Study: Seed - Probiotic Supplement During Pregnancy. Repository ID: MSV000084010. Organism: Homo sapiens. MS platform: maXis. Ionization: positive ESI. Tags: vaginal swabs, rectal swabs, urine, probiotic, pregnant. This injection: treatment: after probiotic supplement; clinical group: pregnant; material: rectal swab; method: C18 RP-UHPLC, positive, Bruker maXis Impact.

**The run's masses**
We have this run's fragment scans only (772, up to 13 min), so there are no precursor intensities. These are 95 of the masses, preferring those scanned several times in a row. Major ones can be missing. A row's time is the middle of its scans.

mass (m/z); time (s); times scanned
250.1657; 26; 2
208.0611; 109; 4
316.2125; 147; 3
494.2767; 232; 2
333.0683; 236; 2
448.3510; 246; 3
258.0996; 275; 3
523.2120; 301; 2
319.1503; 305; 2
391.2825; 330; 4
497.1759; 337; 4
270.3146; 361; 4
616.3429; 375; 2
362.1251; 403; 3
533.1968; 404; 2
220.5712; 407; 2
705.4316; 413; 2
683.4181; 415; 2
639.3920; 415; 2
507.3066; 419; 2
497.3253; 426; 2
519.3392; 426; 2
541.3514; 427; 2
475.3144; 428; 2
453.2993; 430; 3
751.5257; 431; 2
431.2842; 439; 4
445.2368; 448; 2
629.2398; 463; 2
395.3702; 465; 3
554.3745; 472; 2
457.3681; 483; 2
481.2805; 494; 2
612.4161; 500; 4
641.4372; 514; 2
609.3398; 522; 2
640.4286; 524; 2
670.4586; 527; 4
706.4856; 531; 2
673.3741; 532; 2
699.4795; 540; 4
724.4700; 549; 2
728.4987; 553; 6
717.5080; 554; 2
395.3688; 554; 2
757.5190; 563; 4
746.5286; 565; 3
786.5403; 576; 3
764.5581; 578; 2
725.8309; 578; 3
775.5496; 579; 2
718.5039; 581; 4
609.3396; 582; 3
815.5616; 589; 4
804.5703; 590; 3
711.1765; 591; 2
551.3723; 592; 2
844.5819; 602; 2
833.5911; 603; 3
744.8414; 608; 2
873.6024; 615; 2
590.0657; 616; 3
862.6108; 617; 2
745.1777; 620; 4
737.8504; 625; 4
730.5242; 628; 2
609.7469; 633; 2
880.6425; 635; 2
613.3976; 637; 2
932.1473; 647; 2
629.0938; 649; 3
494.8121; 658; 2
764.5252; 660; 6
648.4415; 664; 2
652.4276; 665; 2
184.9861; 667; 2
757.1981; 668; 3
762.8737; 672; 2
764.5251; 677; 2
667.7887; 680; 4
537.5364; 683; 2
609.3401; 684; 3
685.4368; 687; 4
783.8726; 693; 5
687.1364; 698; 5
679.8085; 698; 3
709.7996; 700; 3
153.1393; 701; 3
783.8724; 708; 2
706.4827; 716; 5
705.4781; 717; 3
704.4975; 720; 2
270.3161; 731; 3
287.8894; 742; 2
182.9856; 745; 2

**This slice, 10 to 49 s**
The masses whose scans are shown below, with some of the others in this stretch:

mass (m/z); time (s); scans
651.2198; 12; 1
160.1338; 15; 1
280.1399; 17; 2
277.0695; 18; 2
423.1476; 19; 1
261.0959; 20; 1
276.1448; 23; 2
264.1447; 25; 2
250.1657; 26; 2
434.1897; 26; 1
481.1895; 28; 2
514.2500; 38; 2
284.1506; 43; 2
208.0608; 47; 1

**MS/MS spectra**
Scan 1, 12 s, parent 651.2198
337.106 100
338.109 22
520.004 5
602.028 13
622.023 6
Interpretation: Ion formula probably C36H36NaO10+.
Peak formulas, by exact mass: m/z 337.106 C20H17O5+

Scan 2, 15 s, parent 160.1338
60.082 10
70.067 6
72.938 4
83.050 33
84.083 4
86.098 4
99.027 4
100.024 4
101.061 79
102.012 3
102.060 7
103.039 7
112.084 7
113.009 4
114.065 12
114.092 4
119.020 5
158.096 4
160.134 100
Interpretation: Mass differences fit C3H9N to 101.061. Formula: undetermined. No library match.

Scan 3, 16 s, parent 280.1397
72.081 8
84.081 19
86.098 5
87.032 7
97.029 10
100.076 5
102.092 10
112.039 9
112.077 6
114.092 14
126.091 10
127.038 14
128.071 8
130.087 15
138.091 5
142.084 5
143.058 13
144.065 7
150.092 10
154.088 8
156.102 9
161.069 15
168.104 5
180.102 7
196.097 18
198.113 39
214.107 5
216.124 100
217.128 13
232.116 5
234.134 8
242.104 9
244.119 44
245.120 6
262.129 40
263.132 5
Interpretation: C11H22NO7+; most likely C11H21NO7 as [M+H]+. No structure assigned.
Possible structures for C11H21NO7 [M+H]+ (probability): CC(C)C(NCC(=O)C(O)C(O)C(O)CO)C(=O)O, p=22%; N-(1-Deoxy-1-fructosyl)valine, CC(C)C(NCC1(O)OC(CO)C(O)C1O)C(=O)O, p=20%; N-(1-deoxy-fructopyranos-1-yl)-valine betaine, CC(C)C(NCC1(O)OCC(O)C(O)C1O)C(=O)O, p=19%; CC(C)C(NC(C=O)C(O)C(O)C(O)CO)C(=O)O, p=8%; something else, p=31%
Peak formulas, by exact mass: m/z 262.129 C11H20NO6+ loss of H2O; m/z 244.119 C11H18NO5+ loss of 2 H2O; m/z 214.107 C10H16NO4+; m/z 198.113 C10H16NO3+; m/z 196.097 C10H14NO3+; m/z 180.102 C10H14NO2+; m/z 156.102 C8H14NO2+; m/z 150.092 C9H12NO+; m/z 144.065 C6H10NO3+; m/z 138.091 C8H12NO+; m/z 130.087 C6H12NO2+; m/z 128.071 C6H10NO2+; m/z 127.038 C6H7O3+; m/z 126.091 C7H12NO+; m/z 112.039 C5H6NO2+; m/z 100.076 C5H10NO+; m/z 97.029 C5H5O2+; m/z 84.081 C5H10N+; m/z 72.081 C4H10N+

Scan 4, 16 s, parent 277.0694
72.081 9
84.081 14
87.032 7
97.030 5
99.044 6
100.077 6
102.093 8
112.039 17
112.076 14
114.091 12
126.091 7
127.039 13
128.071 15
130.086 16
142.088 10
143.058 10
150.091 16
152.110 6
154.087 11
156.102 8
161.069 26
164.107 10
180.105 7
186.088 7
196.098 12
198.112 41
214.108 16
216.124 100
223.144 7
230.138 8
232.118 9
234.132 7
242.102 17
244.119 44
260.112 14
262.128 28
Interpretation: Fragments with one fitting formula: 130.086 C6H12NO2+, 128.071 C6H10NO2+, 127.039 C6H7O3+, 112.076 C6H10NO+, 112.039 C5H6NO2+, 99.044 C5H7O2+, 84.081 C5H10N+, 72.081 C4H10N+. Formula: undetermined. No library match.

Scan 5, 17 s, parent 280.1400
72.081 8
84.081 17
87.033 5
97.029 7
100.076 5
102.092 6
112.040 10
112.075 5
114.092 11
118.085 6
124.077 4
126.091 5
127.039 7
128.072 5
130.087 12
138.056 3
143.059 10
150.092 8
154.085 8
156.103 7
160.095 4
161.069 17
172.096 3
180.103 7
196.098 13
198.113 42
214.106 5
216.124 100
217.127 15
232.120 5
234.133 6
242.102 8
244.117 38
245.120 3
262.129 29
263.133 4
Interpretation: Mass differences fit H2O to 262.129, CH2O2 + H2O to 216.124. Fragments with one fitting formula: 118.085 C5H12NO2+, 114.092 C6H12NO+, 112.075 C6H10NO+, 84.081 C5H10N+, 72.081 C4H10N+. Commonly read as 84.081 (lysine or pipecolate immonium), though other structures fit. Formula: undetermined. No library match.

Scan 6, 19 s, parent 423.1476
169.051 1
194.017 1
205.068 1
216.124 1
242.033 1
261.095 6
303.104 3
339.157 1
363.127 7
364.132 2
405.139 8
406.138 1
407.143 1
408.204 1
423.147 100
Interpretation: Formula only (level 4): C17H17F3N8O2, [M+H]+.
Peak formulas, by exact mass: m/z 423.147 C17H18F3N8O2+ (precursor); m/z 405.139 C17H16F3N8O+ loss of H2O; m/z 363.127 C15H14F3N8+ loss of C2H4O2; m/z 303.104 C15H13F2N4O+; m/z 205.068 C7H8F3N4+; m/z 194.017 C5H3F3N3O2+

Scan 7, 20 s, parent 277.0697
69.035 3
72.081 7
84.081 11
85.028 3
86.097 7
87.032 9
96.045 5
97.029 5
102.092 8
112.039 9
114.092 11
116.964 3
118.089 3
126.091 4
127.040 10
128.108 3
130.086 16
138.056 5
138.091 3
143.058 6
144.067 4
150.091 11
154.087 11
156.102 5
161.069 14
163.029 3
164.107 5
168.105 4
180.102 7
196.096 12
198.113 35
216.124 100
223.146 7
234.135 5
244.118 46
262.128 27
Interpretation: Fragments with one fitting formula: 130.086 C6H12NO2+, 112.039 C5H6NO2+, 86.097 C5H12N+, 84.081 C5H10N+. Formula: undetermined. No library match.

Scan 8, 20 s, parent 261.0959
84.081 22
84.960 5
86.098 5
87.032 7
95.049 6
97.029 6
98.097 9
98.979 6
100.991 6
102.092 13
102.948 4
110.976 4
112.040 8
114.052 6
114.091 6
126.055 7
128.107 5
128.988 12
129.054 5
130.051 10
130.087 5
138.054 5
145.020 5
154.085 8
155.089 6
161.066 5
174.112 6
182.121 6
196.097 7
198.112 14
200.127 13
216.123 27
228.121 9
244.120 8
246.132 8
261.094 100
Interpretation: Mass differences fit C5H8O4 to 129.054. Fragments with one fitting formula: 126.055 C6H8NO2+, 112.040 C5H6NO2+, 95.049 C6H7O+, 84.081 C5H10N+. Commonly read as 84.081 (lysine or pipecolate immonium), though other structures fit. Formula: undetermined. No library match.

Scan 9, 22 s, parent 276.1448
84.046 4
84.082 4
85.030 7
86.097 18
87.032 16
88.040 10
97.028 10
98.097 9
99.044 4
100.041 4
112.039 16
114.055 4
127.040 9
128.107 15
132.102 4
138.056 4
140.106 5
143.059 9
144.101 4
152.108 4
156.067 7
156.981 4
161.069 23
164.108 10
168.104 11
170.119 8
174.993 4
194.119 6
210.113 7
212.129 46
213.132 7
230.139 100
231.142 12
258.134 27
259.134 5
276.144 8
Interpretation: Mass differences fit CH2O2 to 230.139, CH2O2 + H2O to 212.129. Fragments with one fitting formula: 128.107 C7H14NO+, 112.039 C5H6NO2+, 98.097 C6H12N+, 97.028 C5H5O2+, 88.040 C3H6NO2+. Formula: undetermined. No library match.

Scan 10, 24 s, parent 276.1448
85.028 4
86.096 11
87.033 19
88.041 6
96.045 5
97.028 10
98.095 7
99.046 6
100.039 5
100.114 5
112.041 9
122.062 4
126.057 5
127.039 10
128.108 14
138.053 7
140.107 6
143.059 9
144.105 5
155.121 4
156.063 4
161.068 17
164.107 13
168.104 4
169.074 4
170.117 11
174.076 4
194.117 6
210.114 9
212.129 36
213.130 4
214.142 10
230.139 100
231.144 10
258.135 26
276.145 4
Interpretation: The ion is C12H22NO6+.
Possible structures for C12H23NO7 [M+H-H2O]+ (probability): CC(C)CC(NCC(=O)C(O)C(O)C(O)CO)C(=O)O, p=18%; CC(C)CC(NC(C=O)C(O)C(O)C(O)CO)C(=O)O, p=16%; something else, p=66%
Peak formulas, by exact mass: m/z 276.145 C12H22NO6+ (precursor); m/z 230.139 C11H20NO4+ loss of CH2O2; m/z 214.142 C11H20NO3+ loss of CH2O3; m/z 212.129 C11H18NO3+ loss of CH2O2 + H2O; m/z 194.117 C11H16NO2+; m/z 174.076 C7H12NO4+; m/z 170.117 C9H16NO2+; m/z 164.107 C10H14NO+; m/z 140.107 C8H14NO+; m/z 127.039 C6H7O3+; m/z 100.039 C4H6NO2+; m/z 97.028 C5H5O2+; m/z 96.045 C5H6NO+; m/z 86.096 C5H12N+

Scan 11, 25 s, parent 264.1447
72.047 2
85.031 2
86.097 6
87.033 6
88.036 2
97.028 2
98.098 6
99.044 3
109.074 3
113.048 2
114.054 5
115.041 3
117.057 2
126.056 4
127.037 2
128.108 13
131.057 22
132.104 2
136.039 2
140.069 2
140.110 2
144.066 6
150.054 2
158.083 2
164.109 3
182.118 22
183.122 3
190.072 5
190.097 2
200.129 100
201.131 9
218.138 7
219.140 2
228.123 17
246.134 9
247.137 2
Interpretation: Mass differences fit 2 H2O to 228.123, CH2O2 + H2O to 200.129. Fragments with one fitting formula: 144.066 C6H10NO3+. Formula: undetermined. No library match.

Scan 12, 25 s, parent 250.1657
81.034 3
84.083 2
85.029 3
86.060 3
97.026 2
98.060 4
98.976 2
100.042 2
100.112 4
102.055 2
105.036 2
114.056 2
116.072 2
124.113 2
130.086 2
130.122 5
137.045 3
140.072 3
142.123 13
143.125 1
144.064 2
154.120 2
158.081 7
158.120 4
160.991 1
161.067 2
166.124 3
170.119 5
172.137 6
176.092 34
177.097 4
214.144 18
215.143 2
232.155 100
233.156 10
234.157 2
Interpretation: Mass differences fit H2O to 232.155, 2 H2O to 214.144. Formula: undetermined. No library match.

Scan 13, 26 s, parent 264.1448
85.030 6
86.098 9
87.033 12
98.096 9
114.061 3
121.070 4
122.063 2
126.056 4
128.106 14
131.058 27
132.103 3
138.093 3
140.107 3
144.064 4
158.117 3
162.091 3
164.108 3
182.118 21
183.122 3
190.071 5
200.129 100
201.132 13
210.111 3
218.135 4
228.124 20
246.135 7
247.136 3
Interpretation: Mass differences fit 2 H2O to 228.124, CH2O2 + H2O to 200.129. Fragments with one fitting formula: 98.096 C6H12N+. Formula: undetermined. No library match.

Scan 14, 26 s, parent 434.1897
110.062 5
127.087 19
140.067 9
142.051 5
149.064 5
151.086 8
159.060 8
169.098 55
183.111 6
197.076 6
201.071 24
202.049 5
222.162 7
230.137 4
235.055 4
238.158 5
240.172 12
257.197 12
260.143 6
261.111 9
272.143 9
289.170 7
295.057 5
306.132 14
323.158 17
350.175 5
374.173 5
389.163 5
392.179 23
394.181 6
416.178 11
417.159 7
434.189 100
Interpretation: C17H32N5O4S2+; most likely C17H31N5O4S2 as [M+H]+. No structure assigned. This scan alone may not settle the call.
Peak formulas, by exact mass: m/z 434.189 C17H32N5O4S2+ (precursor); m/z 416.178 C17H30N5O3S2+ loss of H2O; m/z 272.143 C12H22N3O2S+; m/z 260.143 C11H22N3O2S+; m/z 257.197 C12H25N4O2+; m/z 230.137 C11H20NO4+; m/z 222.162 C14H22O2+•; m/z 202.049 C11H8NO3+; m/z 183.111 C7H13N5O+•; m/z 151.086 C8H11N2O+; m/z 127.087 C6H11N2O+

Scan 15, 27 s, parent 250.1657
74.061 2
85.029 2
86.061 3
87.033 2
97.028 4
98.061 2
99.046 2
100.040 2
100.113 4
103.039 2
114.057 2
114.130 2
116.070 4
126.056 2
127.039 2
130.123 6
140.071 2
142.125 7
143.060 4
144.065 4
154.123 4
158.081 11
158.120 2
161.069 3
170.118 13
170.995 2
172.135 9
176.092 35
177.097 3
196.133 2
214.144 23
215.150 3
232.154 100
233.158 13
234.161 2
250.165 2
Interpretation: Mass differences fit 2 H2O to 214.144. Fragments with one fitting formula: 130.123 C7H16NO+. Formula: undetermined. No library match.

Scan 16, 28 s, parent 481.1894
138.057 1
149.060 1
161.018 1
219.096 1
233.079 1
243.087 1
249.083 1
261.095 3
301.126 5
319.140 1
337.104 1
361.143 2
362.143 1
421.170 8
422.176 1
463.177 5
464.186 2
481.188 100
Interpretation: Mass differences fit C2H4O2 to 421.170, C6H12O6 to 301.126. Formula: undetermined. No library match.

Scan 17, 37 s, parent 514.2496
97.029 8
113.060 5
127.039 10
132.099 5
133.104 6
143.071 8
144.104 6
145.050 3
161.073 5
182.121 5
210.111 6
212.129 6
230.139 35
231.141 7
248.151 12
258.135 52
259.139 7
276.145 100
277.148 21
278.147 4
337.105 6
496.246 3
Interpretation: Fragments with one fitting formula: 143.071 C7H11O3+, 127.039 C6H7O3+, 97.029 C5H5O2+. Formula: undetermined. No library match.

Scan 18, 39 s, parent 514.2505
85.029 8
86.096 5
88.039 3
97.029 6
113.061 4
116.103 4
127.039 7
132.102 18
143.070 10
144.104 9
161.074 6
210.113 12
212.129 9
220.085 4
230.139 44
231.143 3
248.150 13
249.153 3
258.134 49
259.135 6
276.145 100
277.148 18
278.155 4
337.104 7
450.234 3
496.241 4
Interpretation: Fragments with one fitting formula: 143.070 C7H11O3+, 132.102 C6H14NO2+, 127.039 C6H7O3+, 97.029 C5H5O2+, 86.096 C5H12N+. Formula: undetermined. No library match.

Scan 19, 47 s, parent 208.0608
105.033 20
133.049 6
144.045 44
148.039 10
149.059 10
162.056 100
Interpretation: Mass differences fit CH2O2 to 162.056, CH2O2 + H2O to 144.045. Formula: undetermined. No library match.

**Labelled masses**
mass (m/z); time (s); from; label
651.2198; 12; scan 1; tentatively C36H36NaO10+
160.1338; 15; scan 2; no label
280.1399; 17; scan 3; probably C11H21NO7 [M+H]+
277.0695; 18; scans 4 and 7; no label
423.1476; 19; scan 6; probably C17H17F3N8O2 [M+H]+
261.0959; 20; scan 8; no label
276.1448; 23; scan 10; C12H22NO6+
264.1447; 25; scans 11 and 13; no label
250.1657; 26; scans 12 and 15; no label
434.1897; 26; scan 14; probably C17H31N5O4S2 [M+H]+
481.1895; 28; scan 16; no label
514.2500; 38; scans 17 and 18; no label
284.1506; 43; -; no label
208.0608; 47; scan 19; no label